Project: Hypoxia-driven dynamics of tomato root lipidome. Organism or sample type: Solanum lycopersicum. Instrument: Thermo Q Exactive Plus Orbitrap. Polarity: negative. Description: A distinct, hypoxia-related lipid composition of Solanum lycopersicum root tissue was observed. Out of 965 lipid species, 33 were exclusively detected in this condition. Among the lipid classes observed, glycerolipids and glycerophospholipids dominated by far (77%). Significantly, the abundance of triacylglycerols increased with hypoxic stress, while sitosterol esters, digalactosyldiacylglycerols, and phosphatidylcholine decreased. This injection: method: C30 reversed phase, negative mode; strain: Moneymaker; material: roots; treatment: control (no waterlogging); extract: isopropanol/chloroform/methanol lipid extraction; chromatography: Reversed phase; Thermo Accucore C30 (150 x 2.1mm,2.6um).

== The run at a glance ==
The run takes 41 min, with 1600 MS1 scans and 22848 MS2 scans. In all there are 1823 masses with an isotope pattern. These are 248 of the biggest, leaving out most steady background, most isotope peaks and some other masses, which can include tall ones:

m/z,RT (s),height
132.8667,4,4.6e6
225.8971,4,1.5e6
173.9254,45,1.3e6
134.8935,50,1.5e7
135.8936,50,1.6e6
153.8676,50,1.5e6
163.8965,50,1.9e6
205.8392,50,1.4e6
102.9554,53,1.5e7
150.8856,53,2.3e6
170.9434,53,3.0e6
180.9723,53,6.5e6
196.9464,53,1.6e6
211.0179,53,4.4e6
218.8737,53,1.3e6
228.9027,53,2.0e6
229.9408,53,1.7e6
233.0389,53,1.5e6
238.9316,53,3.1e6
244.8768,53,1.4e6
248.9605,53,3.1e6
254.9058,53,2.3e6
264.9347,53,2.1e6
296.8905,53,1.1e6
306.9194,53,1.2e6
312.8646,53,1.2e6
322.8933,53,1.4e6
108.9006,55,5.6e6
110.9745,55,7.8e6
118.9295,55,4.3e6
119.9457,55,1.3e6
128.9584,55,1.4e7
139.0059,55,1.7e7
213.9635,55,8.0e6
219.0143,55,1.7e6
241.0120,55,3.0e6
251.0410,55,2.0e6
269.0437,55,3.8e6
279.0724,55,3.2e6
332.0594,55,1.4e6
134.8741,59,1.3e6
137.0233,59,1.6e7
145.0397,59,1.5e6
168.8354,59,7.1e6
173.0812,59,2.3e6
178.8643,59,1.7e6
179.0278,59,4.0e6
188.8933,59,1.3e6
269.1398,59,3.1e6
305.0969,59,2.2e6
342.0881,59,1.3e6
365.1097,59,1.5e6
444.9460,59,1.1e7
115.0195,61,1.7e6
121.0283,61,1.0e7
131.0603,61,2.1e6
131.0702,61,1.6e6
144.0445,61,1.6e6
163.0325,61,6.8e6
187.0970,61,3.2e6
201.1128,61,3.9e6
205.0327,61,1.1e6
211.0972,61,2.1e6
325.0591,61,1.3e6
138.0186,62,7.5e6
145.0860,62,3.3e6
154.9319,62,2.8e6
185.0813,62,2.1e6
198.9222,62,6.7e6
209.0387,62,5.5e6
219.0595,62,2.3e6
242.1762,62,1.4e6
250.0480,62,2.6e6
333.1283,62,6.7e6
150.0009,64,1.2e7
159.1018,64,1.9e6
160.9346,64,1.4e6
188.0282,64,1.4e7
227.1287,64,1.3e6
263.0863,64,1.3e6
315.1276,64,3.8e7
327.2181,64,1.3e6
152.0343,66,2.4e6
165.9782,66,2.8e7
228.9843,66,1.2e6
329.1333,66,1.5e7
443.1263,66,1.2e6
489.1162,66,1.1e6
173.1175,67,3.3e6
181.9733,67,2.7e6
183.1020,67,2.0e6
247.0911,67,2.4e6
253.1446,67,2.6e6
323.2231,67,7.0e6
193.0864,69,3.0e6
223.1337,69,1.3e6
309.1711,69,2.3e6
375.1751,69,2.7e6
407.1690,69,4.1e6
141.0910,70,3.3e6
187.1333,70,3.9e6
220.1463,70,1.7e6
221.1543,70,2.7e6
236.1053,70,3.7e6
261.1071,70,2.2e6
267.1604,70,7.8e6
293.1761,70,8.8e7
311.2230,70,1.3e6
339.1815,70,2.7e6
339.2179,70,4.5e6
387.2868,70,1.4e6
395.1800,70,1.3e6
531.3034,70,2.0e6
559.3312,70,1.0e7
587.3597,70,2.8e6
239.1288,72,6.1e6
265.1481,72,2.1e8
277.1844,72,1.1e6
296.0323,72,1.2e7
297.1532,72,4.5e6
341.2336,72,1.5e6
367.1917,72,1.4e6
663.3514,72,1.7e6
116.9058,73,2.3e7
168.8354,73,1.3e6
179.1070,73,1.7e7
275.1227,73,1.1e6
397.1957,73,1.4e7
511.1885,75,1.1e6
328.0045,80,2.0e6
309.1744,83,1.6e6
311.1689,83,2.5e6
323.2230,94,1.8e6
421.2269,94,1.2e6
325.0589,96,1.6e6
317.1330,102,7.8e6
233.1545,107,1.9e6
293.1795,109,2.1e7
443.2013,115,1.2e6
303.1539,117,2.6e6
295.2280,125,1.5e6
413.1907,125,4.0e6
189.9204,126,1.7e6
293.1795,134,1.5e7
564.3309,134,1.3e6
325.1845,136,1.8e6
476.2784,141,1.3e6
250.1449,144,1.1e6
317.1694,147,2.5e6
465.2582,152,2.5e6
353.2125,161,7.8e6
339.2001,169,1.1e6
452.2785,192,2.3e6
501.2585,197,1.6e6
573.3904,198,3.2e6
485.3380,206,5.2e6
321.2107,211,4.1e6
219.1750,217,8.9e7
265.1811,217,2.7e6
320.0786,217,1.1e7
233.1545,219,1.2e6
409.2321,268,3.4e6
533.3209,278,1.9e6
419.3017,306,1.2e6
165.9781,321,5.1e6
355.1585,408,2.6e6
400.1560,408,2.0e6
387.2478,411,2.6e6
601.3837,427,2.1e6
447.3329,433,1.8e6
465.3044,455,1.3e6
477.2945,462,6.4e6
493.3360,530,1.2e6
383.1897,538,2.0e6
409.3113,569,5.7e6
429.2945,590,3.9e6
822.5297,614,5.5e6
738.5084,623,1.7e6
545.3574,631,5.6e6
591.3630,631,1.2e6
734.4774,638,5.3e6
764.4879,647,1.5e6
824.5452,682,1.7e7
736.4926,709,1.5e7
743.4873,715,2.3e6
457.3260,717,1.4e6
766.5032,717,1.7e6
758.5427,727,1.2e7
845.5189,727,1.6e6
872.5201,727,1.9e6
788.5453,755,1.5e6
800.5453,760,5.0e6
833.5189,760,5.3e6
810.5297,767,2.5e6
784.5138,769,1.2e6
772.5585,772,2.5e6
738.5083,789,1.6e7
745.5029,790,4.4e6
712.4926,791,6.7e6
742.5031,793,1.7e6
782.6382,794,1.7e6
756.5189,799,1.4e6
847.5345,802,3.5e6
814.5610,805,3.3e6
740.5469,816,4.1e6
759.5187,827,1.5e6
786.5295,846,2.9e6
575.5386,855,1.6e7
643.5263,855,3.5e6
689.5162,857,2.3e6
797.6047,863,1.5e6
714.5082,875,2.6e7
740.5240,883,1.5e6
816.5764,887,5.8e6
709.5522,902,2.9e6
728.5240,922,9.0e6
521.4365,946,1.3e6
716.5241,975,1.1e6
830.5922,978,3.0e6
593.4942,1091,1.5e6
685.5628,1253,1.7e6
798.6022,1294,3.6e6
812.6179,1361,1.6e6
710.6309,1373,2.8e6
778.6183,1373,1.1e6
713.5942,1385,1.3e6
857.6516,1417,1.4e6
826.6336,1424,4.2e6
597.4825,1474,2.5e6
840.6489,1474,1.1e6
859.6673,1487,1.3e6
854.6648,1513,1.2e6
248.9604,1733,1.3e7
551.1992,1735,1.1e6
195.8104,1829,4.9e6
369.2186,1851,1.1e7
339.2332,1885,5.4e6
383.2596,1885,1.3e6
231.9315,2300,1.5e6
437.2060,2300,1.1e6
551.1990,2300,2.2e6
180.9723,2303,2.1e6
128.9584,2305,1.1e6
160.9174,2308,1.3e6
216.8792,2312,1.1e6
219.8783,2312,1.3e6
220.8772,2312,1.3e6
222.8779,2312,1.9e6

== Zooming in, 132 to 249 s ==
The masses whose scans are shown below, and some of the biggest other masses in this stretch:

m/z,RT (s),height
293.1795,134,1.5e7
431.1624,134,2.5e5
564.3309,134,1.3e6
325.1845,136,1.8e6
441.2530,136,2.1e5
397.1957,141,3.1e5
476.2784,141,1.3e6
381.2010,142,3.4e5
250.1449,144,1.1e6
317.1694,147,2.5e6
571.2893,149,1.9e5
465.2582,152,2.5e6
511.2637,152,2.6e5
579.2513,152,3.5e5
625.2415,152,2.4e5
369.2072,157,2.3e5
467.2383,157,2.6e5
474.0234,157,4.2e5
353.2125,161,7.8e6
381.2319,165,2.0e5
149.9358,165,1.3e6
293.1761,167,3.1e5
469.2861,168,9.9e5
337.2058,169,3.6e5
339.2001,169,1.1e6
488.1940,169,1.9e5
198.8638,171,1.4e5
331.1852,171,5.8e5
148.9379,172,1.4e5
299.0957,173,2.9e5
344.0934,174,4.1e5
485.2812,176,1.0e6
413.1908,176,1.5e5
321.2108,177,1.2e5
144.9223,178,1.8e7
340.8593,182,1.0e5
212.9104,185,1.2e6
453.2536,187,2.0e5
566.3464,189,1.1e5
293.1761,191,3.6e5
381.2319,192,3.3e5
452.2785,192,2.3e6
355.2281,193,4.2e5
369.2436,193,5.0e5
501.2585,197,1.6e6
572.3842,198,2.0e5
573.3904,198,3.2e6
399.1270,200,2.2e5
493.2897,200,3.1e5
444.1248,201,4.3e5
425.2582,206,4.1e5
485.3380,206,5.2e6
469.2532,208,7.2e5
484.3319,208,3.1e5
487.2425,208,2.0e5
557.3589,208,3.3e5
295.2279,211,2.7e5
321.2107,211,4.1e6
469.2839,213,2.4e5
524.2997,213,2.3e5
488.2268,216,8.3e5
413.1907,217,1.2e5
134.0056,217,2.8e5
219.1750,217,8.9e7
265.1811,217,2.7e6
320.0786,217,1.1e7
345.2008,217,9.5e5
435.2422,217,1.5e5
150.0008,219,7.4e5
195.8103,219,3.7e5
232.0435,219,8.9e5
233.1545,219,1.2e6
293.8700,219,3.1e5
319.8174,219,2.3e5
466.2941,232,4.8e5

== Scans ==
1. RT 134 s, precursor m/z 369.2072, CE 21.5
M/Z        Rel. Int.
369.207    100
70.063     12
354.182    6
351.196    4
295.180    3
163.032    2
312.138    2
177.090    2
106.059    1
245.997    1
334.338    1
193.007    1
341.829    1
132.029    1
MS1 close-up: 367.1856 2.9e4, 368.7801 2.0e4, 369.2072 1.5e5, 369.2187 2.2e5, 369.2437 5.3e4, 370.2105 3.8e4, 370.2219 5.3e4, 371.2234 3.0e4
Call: Tentative composition C23H29O4-. The spectrum may be mixed.

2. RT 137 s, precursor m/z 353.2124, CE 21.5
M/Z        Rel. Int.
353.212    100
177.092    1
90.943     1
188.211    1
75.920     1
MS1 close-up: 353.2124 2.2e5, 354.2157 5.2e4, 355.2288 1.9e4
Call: Tentative composition C23H29O3-.

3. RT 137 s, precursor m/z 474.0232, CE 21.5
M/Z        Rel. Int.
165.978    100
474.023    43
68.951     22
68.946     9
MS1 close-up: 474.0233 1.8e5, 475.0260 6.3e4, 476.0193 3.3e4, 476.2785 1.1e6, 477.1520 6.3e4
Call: Reads as inorganic or metal-containing ion. Estimated probability 0.80.

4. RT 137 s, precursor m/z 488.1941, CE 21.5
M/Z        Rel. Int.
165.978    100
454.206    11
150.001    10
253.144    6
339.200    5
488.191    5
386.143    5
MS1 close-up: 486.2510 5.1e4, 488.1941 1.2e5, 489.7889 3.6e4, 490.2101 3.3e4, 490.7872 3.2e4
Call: Likely formula C26H35NO4S2 ([M-H]-, ion C26H34NO4S2-). Estimated probability 0.72.
Peak formulas, by exact mass:
- 488.191 C26H34NO4S2- (precursor)
- 454.206 C26H32NO4S- (loss of H2S)
- 386.143 C21H24NO4S-
- 253.144 C14H21O4-
- 165.978 C7H4NS2-

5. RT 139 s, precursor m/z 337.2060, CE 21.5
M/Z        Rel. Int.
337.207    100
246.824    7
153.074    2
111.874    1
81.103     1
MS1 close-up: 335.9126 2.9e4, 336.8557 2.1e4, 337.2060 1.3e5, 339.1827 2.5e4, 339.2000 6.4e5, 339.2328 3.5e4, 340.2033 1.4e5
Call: Tentative composition C16H33O5S-. This ion alone may not settle the call.

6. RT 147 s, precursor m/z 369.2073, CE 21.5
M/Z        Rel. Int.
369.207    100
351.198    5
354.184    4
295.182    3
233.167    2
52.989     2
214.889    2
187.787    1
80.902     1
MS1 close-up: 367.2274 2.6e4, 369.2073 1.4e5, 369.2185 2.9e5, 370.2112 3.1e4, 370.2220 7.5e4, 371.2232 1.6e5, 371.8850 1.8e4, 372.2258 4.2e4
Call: Tentative composition C23H29O4-. A better scan would help confirm this. The spectrum may be mixed.

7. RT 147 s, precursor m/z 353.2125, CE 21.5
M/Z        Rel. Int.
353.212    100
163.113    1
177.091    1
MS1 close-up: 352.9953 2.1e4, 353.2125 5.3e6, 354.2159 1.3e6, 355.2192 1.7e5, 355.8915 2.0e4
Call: Likely formula C23H30O3 ([M-H]-, ion C23H29O3-). Estimated probability 1.00. Class: Benzene and substituted derivatives.
Peak formulas, by exact mass:
- 353.212 C23H29O3- (precursor)
- 177.091 C11H13O2-
- 163.113 C11H15O-
Candidates for C23H30O3 [M-H]-, with the chance of each:
- Cc1cc(Cc2cc(C)cc(C(C)(C)C=O)c2O)c(O)c(C(C)(C)C)c1 (in silico), p=10%
- Cc1cc(C(C)(C)C)cc(Cc2cc(C(C)(C)C)cc(C=O)c2O)c1O, p=9%
- Cc1cc(Cc2cc(C=O)cc(C(C)(C)C)c2O)c(O)c(C(C)(C)C)c1 (in silico), p=4%
- bis(3-tert-butyl-2-hydroxy-5-methylphenyl)methanone, Cc1cc(C(=O)c2cc(C)cc(C(C)(C)C)c2O)c(O)c(C(C)(C)C)c1, p=3%
- none of these, p=74%

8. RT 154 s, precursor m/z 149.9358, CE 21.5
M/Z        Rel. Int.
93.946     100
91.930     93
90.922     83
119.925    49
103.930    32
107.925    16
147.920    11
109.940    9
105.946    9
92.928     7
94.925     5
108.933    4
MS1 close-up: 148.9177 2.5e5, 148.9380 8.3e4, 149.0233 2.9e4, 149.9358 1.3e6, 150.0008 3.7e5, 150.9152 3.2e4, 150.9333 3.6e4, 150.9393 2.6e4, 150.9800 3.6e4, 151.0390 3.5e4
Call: Reads as inorganic or metal-containing ion. Estimated probability 0.80.

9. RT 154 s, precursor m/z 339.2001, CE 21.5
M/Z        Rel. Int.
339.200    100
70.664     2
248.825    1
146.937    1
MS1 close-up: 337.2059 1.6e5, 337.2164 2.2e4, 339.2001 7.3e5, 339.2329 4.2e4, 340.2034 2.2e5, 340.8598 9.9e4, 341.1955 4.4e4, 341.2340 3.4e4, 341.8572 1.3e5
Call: Tentative composition C19H31O3S-. A better scan would help confirm this.

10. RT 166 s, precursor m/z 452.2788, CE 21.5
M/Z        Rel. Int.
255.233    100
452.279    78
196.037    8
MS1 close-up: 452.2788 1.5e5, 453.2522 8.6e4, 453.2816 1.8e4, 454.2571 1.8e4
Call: Lipid: LPE 16:0 (C21H44NO7P, [M-H]-). The spectrum gives chain length, not branching or attachment site.
Peak formulas, by exact mass:
- 452.279 C21H43NO7P- (precursor)
- 255.233 C16H31O2-
- 196.037 C5H11NO5P-

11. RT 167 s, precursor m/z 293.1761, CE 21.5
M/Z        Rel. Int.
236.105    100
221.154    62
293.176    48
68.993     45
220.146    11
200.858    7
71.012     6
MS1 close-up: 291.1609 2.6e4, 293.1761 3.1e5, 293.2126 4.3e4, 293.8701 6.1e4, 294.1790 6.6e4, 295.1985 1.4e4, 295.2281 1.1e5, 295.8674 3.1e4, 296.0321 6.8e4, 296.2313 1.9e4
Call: Likely formula C17H26O4 ([M-H]-, ion C17H25O4-). Estimated probability 0.96.
Peak formulas, by exact mass:
- 293.176 C17H25O4- (precursor)
- 236.105 C13H16O4-•
- 221.154 C14H21O2- (loss of C3H4O2)
- 220.146 C14H20O2-•
Candidates for C17H26O4 [M-H]-, with the chance of each:
- CC(C)(C)C1=CC(O)(CCC(=O)O)C=C(C(C)(C)C)C1=O, p=36%
- CCOC(=O)C1=CC(O)(C(C)(C)C)C(=O)C(C(C)(C)C)=C1, p=4%
- (3,5-ditert-butyl-4-hydroxyphenyl) 3-hydroxypropanoate, CC(C)(C)c1cc(OC(=O)CCO)cc(C(C)(C)C)c1O, p=4%
- none of these, p=56%

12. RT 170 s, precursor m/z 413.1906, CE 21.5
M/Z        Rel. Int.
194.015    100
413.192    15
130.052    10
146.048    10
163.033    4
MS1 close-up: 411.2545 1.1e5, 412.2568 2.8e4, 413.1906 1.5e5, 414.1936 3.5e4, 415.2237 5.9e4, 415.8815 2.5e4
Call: Likely formula C23H30N2O3S ([M-H]-, ion C23H29N2O3S-). Estimated probability 0.71.
Peak formulas, by exact mass:
- 413.192 C23H29N2O3S- (precursor)
- 194.015 C8H6N2O2S-•
- 163.033 C8H7N2S-
Candidates for C23H30N2O3S [M-H]-, with the chance of each:
- Cc1ccc2nc(S(=O)(=O)Cc3cc(C(C)(C)C)c(O)c(C(C)(C)C)c3)[nH]c2c1 (in silico), p=15%
- none of these, p=85%

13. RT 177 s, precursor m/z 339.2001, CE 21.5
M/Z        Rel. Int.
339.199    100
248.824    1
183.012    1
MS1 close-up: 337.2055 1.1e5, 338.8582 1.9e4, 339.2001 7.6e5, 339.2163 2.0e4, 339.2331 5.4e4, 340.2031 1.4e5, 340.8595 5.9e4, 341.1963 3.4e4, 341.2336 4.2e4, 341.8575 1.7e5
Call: Likely formula C19H32O3S ([M-H]-, ion C19H31O3S-).

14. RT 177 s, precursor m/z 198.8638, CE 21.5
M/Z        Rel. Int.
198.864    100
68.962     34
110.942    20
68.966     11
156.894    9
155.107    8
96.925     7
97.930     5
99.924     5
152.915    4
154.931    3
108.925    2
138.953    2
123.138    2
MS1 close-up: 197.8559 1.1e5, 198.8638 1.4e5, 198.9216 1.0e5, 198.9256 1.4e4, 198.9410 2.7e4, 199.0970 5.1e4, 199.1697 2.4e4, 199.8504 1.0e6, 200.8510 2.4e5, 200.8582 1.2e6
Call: Reads as inorganic or metal-containing ion. Estimated probability 0.80. The spectrum may be mixed.

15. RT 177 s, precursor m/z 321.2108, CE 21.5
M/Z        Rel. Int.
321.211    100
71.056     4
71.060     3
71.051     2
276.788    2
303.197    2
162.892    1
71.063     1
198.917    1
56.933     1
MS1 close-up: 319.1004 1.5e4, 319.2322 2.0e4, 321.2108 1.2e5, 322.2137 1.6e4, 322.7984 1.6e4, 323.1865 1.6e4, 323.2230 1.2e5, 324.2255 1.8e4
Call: Tentative composition C16H33O4S-. A better scan would help confirm this.

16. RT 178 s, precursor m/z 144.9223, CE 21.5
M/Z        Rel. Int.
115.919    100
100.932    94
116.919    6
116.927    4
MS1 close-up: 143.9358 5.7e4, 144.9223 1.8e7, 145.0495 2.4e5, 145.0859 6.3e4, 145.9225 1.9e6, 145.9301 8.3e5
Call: Reads as inorganic or metal-containing ion. Estimated probability 0.80.

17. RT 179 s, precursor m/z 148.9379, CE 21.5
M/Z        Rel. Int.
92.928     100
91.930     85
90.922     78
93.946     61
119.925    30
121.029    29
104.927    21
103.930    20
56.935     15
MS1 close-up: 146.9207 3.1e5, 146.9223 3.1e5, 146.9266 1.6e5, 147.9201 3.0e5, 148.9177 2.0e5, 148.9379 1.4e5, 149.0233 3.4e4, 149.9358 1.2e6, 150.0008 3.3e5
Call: Reads as inorganic or metal-containing ion. Estimated probability 0.80. The spectrum may be mixed.

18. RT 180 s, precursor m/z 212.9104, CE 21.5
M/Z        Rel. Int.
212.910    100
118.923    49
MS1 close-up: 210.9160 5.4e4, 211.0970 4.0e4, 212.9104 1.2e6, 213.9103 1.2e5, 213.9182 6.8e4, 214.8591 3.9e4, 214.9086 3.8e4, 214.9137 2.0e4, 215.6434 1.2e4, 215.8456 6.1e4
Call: Reads as inorganic or metal-containing ion. Estimated probability 0.80.

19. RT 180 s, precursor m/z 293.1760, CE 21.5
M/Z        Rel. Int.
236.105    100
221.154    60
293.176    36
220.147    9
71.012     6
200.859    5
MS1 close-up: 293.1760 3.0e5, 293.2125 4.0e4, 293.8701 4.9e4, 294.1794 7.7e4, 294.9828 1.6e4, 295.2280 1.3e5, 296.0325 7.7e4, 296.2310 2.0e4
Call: Likely formula C17H26O4 ([M-H]-, ion C17H25O4-). Estimated probability 0.99.
Peak formulas, by exact mass:
- 293.176 C17H25O4- (precursor)
- 236.105 C13H16O4-•
- 221.154 C14H21O2- (loss of C3H4O2)
Candidates for C17H26O4 [M-H]-, with the chance of each:
- CC(C)(C)C1=CC(O)(CCC(=O)O)C=C(C(C)(C)C)C1=O, p=37%
- CCOC(=O)C1=CC(O)(C(C)(C)C)C(=O)C(C(C)(C)C)=C1, p=4%
- (3,5-ditert-butyl-4-hydroxyphenyl) 3-hydroxypropanoate, CC(C)(C)c1cc(OC(=O)CCO)cc(C(C)(C)C)c1O, p=4%
- none of these, p=55%

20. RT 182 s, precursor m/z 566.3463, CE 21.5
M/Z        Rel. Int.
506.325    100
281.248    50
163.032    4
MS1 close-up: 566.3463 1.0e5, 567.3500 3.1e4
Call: Level 3: LPC 18:1 | C26H52NO7P | [M+HCOO]-.
Peak formulas, by exact mass:
- 506.325 C25H49NO7P- (loss of C2H4O2)
- 281.248 C18H33O2-

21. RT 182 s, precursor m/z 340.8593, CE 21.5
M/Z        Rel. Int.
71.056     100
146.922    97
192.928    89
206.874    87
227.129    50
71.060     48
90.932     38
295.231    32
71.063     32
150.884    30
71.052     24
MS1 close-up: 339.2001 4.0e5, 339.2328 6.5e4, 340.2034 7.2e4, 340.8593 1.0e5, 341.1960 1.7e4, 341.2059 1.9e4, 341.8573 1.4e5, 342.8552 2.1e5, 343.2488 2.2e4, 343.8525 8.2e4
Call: Reads as inorganic or metal-containing ion. Estimated probability 0.80. The spectrum may be mixed.

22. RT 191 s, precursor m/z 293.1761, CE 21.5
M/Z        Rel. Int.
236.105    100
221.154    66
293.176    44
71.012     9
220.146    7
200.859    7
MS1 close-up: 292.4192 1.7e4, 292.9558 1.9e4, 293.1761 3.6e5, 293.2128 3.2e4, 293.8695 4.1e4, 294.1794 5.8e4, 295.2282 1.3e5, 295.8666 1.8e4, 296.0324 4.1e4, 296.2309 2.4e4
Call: Likely formula C17H26O4 ([M-H]-, ion C17H25O4-). Estimated probability 0.99.
Peak formulas, by exact mass:
- 293.176 C17H25O4- (precursor)
- 236.105 C13H16O4-•
- 221.154 C14H21O2- (loss of C3H4O2)
Candidates for C17H26O4 [M-H]-, with the chance of each:
- CC(C)(C)C1=CC(O)(CCC(=O)O)C=C(C(C)(C)C)C1=O, p=37%
- CCOC(=O)C1=CC(O)(C(C)(C)C)C(=O)C(C(C)(C)C)=C1, p=4%
- (3,5-ditert-butyl-4-hydroxyphenyl) 3-hydroxypropanoate, CC(C)(C)c1cc(OC(=O)CCO)cc(C(C)(C)C)c1O, p=4%
- none of these, p=55%

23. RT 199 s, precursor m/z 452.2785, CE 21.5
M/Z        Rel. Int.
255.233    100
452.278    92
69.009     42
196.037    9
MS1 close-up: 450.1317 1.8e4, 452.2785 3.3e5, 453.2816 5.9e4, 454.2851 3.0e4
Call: [M-H]- of LPE 16:0, C21H44NO7P (rule-based lipid annotation).
Peak formulas, by exact mass:
- 452.278 C21H43NO7P- (precursor)
- 255.233 C16H31O2-

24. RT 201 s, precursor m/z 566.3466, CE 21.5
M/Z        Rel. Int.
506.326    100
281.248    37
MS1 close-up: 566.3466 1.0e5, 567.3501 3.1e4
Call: lysophosphatidylcholine; LPC 18:1; C26H52NO7P; [M+HCOO]-.
Peak formulas, by exact mass:
- 506.326 C25H49NO7P- (loss of C2H4O2)
- 281.248 C18H33O2-

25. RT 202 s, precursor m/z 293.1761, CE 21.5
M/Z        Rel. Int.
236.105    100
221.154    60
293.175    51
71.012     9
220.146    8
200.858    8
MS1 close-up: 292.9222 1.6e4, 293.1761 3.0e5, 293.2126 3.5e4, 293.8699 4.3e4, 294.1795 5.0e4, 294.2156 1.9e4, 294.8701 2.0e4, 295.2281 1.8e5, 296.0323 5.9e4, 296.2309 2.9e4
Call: Likely formula C17H26O4 ([M-H]-, ion C17H25O4-). Estimated probability 0.98.
Peak formulas, by exact mass:
- 293.175 C17H25O4- (precursor)
- 236.105 C13H16O4-•
- 221.154 C14H21O2- (loss of C3H4O2)
Candidates for C17H26O4 [M-H]-, with the chance of each:
- CC(C)(C)C1=CC(O)(CCC(=O)O)C=C(C(C)(C)C)C1=O, p=37%
- CCOC(=O)C1=CC(O)(C(C)(C)C)C(=O)C(C(C)(C)C)=C1, p=4%
- (3,5-ditert-butyl-4-hydroxyphenyl) 3-hydroxypropanoate, CC(C)(C)c1cc(OC(=O)CCO)cc(C(C)(C)C)c1O, p=4%
- none of these, p=55%

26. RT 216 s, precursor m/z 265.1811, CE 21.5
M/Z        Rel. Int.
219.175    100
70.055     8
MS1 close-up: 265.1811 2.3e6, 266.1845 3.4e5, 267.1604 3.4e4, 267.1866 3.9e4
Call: Ion formula C16H25O3-; adduct and structure open. Estimated probability 0.99.
Peak formulas, by exact mass:
- 219.175 C15H23O- (loss of CH2O2)

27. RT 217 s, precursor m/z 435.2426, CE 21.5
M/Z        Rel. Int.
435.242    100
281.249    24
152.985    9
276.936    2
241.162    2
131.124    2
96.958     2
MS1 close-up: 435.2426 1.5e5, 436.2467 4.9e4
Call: Tentative composition C21H39O7S-. Estimated probability 0.72.
Peak formulas, by exact mass:
- 435.242 C21H39O7S- (precursor)
- 281.249 C18H33O2-

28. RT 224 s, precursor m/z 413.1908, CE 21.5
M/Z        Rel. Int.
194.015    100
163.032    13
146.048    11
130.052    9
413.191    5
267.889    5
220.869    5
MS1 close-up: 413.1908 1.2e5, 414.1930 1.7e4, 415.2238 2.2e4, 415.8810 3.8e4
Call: Likely formula C23H30N2O3S ([M-H]-, ion C23H29N2O3S-). Estimated probability 0.72.
Peak formulas, by exact mass:
- 413.191 C23H29N2O3S- (precursor)
- 194.015 C8H6N2O2S-•
- 146.048 C8H6N2O-•
Candidates for C23H30N2O3S [M-H]-, with the chance of each:
- Cc1ccc2nc(S(=O)(=O)Cc3cc(C(C)(C)C)c(O)c(C(C)(C)C)c3)[nH]c2c1 (in silico), p=15%
- none of these, p=85%

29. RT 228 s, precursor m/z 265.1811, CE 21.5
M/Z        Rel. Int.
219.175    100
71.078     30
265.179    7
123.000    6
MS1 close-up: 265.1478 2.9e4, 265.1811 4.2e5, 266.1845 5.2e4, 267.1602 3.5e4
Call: Ion formula C16H25O3-; adduct and structure open. Estimated probability 0.98.
Peak formulas, by exact mass:
- 265.179 C16H25O3- (precursor)
- 219.175 C15H23O- (loss of CH2O2)

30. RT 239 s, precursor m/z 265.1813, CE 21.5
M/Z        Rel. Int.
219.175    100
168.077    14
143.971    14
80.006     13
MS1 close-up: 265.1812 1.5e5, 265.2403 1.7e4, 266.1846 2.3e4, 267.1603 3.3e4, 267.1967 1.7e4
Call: Ion formula C16H25O3-; adduct and structure open. Estimated probability 0.98.
Peak formulas, by exact mass:
- 219.175 C15H23O- (loss of CH2O2)

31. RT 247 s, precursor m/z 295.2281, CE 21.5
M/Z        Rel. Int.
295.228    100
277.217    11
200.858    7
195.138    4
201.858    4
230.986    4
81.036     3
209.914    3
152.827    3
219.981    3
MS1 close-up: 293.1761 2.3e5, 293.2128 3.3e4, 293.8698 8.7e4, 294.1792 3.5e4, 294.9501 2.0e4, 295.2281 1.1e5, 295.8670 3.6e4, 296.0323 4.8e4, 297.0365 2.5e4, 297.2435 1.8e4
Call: Likely the lipid FA 18:2;O (C18H32O3, [M-H]-).

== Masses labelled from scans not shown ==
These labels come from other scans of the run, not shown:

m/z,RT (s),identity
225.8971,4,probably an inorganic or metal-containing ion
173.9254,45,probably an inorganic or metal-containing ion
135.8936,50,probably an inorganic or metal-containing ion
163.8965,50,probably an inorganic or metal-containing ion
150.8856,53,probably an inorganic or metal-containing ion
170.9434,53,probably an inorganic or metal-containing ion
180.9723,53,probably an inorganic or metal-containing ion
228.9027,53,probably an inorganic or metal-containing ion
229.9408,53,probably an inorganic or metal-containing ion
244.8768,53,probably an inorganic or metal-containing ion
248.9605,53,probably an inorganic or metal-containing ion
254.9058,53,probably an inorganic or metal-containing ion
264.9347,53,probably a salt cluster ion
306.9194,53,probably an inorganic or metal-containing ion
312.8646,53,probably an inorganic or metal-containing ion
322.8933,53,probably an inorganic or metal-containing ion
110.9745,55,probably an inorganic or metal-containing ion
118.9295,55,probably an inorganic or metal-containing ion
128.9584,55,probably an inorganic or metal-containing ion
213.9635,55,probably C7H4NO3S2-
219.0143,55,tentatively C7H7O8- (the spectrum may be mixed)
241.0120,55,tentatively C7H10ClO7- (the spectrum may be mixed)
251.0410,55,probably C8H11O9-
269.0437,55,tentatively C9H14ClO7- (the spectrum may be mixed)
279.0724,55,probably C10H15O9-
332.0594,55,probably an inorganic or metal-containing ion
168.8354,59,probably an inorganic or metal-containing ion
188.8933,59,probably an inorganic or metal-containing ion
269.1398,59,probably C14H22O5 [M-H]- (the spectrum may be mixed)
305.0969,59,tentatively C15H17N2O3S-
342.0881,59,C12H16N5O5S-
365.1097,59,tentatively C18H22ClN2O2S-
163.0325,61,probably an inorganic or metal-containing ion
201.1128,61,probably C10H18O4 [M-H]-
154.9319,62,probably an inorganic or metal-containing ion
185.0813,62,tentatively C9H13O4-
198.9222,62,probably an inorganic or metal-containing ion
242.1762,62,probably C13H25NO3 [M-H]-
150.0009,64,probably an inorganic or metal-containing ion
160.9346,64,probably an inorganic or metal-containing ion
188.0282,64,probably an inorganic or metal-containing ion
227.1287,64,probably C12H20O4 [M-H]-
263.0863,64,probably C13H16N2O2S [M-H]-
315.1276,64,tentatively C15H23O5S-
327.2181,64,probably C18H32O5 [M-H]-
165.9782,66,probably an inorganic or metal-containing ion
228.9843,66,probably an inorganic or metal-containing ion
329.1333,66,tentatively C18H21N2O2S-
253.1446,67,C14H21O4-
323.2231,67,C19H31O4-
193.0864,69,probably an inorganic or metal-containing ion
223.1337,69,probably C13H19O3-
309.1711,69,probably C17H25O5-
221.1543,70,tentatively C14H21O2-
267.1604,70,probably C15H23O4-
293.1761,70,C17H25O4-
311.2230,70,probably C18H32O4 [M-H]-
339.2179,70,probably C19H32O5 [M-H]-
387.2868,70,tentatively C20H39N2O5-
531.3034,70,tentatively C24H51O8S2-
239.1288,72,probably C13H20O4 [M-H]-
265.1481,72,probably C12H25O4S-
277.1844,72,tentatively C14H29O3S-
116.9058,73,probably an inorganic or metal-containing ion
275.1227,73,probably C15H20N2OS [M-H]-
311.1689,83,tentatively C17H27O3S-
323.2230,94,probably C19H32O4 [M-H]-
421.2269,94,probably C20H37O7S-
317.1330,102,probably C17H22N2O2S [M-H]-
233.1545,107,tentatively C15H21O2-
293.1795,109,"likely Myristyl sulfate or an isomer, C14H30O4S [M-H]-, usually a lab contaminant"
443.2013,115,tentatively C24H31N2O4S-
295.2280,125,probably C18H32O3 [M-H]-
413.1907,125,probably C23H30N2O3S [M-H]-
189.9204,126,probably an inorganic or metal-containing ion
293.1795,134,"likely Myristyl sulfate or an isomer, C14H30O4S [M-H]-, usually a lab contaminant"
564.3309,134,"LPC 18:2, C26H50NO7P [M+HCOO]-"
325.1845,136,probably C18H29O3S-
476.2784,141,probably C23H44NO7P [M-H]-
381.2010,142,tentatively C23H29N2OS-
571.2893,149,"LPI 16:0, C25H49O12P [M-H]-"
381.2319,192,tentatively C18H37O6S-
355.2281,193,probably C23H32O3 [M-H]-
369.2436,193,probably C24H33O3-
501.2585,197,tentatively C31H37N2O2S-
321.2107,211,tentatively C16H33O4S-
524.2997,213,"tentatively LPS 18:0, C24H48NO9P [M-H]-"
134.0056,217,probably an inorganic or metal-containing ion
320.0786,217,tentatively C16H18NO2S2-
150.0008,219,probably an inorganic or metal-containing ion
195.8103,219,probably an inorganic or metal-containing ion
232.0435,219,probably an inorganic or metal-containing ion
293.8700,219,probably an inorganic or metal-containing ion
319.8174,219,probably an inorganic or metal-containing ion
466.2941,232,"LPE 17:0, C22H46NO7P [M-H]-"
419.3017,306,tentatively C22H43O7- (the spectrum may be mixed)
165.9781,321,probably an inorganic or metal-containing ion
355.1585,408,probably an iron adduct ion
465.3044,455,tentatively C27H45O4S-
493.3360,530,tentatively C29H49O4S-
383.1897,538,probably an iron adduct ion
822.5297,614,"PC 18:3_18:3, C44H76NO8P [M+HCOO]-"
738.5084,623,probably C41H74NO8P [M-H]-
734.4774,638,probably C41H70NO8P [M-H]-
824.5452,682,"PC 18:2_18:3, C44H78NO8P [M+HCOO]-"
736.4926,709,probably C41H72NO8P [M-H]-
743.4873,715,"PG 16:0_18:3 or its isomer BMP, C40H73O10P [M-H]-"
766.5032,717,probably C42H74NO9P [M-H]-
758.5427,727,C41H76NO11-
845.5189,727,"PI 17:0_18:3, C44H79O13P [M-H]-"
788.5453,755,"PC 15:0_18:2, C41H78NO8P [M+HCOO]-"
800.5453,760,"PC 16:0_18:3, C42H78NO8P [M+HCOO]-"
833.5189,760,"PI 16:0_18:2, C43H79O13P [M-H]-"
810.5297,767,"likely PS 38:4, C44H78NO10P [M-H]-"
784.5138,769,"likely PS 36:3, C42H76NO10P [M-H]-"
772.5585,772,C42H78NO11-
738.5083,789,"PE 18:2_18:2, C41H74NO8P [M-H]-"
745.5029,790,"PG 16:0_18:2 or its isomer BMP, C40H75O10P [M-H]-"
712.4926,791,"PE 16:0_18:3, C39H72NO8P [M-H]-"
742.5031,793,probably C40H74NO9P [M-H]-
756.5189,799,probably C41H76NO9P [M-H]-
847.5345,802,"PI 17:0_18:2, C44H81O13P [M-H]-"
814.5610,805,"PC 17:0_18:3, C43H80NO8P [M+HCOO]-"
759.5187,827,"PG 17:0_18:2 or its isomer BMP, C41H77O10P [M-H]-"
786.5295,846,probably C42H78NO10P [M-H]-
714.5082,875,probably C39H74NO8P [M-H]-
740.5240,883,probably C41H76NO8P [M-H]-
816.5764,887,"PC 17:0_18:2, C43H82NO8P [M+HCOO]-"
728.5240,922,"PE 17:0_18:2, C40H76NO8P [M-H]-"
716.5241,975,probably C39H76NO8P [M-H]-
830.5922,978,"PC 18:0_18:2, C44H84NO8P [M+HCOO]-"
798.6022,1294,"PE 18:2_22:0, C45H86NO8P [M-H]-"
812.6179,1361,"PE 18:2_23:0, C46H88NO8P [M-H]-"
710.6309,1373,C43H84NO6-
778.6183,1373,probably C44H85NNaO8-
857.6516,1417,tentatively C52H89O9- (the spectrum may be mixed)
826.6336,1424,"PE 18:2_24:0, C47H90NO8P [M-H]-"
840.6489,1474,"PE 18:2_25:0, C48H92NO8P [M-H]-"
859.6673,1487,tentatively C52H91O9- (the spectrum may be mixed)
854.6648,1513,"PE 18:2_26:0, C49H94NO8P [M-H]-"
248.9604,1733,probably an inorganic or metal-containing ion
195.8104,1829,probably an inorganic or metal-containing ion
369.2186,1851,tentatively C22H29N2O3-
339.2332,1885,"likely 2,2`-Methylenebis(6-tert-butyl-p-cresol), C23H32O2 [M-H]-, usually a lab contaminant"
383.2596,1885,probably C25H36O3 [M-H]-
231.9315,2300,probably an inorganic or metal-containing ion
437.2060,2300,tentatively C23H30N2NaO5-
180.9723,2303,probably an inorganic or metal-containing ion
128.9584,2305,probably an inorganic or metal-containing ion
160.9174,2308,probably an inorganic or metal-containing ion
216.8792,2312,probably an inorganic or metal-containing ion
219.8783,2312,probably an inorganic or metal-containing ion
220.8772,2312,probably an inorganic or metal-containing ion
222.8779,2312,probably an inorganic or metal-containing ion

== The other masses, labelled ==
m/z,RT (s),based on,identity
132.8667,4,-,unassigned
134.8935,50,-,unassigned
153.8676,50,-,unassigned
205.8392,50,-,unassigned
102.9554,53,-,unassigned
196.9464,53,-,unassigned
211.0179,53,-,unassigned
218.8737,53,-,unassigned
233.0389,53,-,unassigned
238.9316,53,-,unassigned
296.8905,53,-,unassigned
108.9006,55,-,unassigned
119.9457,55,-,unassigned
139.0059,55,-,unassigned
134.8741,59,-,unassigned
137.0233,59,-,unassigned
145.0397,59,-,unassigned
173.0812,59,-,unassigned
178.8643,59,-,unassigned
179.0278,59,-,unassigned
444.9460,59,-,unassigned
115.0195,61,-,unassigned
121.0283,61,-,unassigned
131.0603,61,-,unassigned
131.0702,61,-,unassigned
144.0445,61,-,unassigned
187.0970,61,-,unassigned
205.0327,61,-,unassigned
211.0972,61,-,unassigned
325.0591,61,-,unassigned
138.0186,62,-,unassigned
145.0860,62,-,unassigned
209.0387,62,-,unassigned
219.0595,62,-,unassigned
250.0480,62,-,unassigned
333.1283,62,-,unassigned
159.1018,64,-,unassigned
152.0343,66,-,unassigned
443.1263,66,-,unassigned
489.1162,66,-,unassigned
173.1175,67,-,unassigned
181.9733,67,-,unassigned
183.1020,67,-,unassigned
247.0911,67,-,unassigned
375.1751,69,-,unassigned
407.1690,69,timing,probably [M+CF3COO]- of the molecule that gives 293.1761 (C17H26O4)
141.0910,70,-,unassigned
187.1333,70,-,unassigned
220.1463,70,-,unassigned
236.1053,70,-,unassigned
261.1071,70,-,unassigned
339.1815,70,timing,probably [M+HCOO]- of the molecule that gives 293.1761 (C17H26O4)
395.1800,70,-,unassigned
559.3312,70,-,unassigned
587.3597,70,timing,probably [2M-H]- of the molecule that gives 293.1761 (C17H26O4)
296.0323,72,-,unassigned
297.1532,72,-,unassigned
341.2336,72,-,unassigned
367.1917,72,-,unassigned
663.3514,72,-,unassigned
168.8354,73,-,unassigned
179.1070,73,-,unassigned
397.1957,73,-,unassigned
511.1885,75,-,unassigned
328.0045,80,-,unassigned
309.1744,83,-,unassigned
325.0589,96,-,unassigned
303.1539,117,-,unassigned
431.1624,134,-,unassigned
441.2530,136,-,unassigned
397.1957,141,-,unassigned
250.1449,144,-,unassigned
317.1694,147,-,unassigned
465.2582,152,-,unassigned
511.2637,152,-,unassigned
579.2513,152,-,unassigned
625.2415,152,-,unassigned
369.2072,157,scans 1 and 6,tentatively C23H29O4- (the spectrum may be mixed)
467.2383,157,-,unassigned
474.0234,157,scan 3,probably an inorganic or metal-containing ion
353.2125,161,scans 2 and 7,probably C23H30O3 [M-H]-
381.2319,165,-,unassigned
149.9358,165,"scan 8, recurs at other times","probably an inorganic or metal-containing ion (perhaps background, or a peak's tail)"
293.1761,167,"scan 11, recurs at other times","probably C17H26O4 [M-H]- (perhaps background, or a peak's tail)"
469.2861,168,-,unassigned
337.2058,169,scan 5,tentatively C16H33O5S-
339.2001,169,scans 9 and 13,probably C19H32O3S [M-H]-
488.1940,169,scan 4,probably C26H35NO4S2 [M-H]-
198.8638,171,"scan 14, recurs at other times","probably an inorganic or metal-containing ion (perhaps background, or a peak's tail)"
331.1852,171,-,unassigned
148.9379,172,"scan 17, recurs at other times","probably an inorganic or metal-containing ion (perhaps background, or a peak's tail)"
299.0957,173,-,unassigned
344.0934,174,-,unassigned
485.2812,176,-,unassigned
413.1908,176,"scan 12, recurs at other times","probably C23H30N2O3S [M-H]- (perhaps background, or a peak's tail)"
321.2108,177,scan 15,tentatively C16H33O4S-
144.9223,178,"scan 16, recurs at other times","probably an inorganic or metal-containing ion (perhaps background, or a peak's tail)"
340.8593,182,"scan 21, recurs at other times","probably an inorganic or metal-containing ion (perhaps background, or a peak's tail)"
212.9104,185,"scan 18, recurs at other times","probably an inorganic or metal-containing ion (perhaps background, or a peak's tail)"
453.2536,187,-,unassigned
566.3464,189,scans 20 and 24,"LPC 18:1, C26H52NO7P [M+HCOO]-"
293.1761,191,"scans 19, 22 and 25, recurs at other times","probably C17H26O4 [M-H]- (perhaps background, or a peak's tail)"
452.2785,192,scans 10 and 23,"LPE 16:0, C21H44NO7P [M-H]-"
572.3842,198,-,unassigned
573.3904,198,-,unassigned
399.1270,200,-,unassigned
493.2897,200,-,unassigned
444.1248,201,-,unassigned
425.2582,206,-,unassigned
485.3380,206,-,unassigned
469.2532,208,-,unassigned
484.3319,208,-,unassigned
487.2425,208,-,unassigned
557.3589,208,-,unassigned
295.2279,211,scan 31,"likely FA 18:2;O, C18H32O3 [M-H]-"
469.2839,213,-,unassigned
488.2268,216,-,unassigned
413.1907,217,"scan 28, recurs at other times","probably C23H30N2O3S [M-H]- (perhaps background, or a peak's tail)"
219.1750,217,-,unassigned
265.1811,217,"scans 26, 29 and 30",C16H25O3-
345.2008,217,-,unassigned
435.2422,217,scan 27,tentatively C21H39O7S-
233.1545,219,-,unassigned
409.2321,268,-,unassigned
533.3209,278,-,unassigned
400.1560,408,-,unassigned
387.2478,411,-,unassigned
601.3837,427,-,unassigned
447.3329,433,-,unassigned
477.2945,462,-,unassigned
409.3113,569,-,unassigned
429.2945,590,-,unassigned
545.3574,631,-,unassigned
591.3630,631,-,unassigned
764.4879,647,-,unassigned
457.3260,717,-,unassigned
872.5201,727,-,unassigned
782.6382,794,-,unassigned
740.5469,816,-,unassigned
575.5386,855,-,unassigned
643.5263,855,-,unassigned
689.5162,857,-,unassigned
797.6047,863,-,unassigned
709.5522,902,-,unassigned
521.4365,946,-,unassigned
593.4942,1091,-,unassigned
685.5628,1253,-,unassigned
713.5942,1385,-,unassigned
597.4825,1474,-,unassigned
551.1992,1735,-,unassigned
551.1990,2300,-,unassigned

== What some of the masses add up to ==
- At 70 s, 4 masses probably come from one molecule, C17H26O4: 293.1761 [M-H]-, 339.1815 [M+HCOO]-, 407.1690 [M+CF3COO]- and 587.3597 [2M-H]-.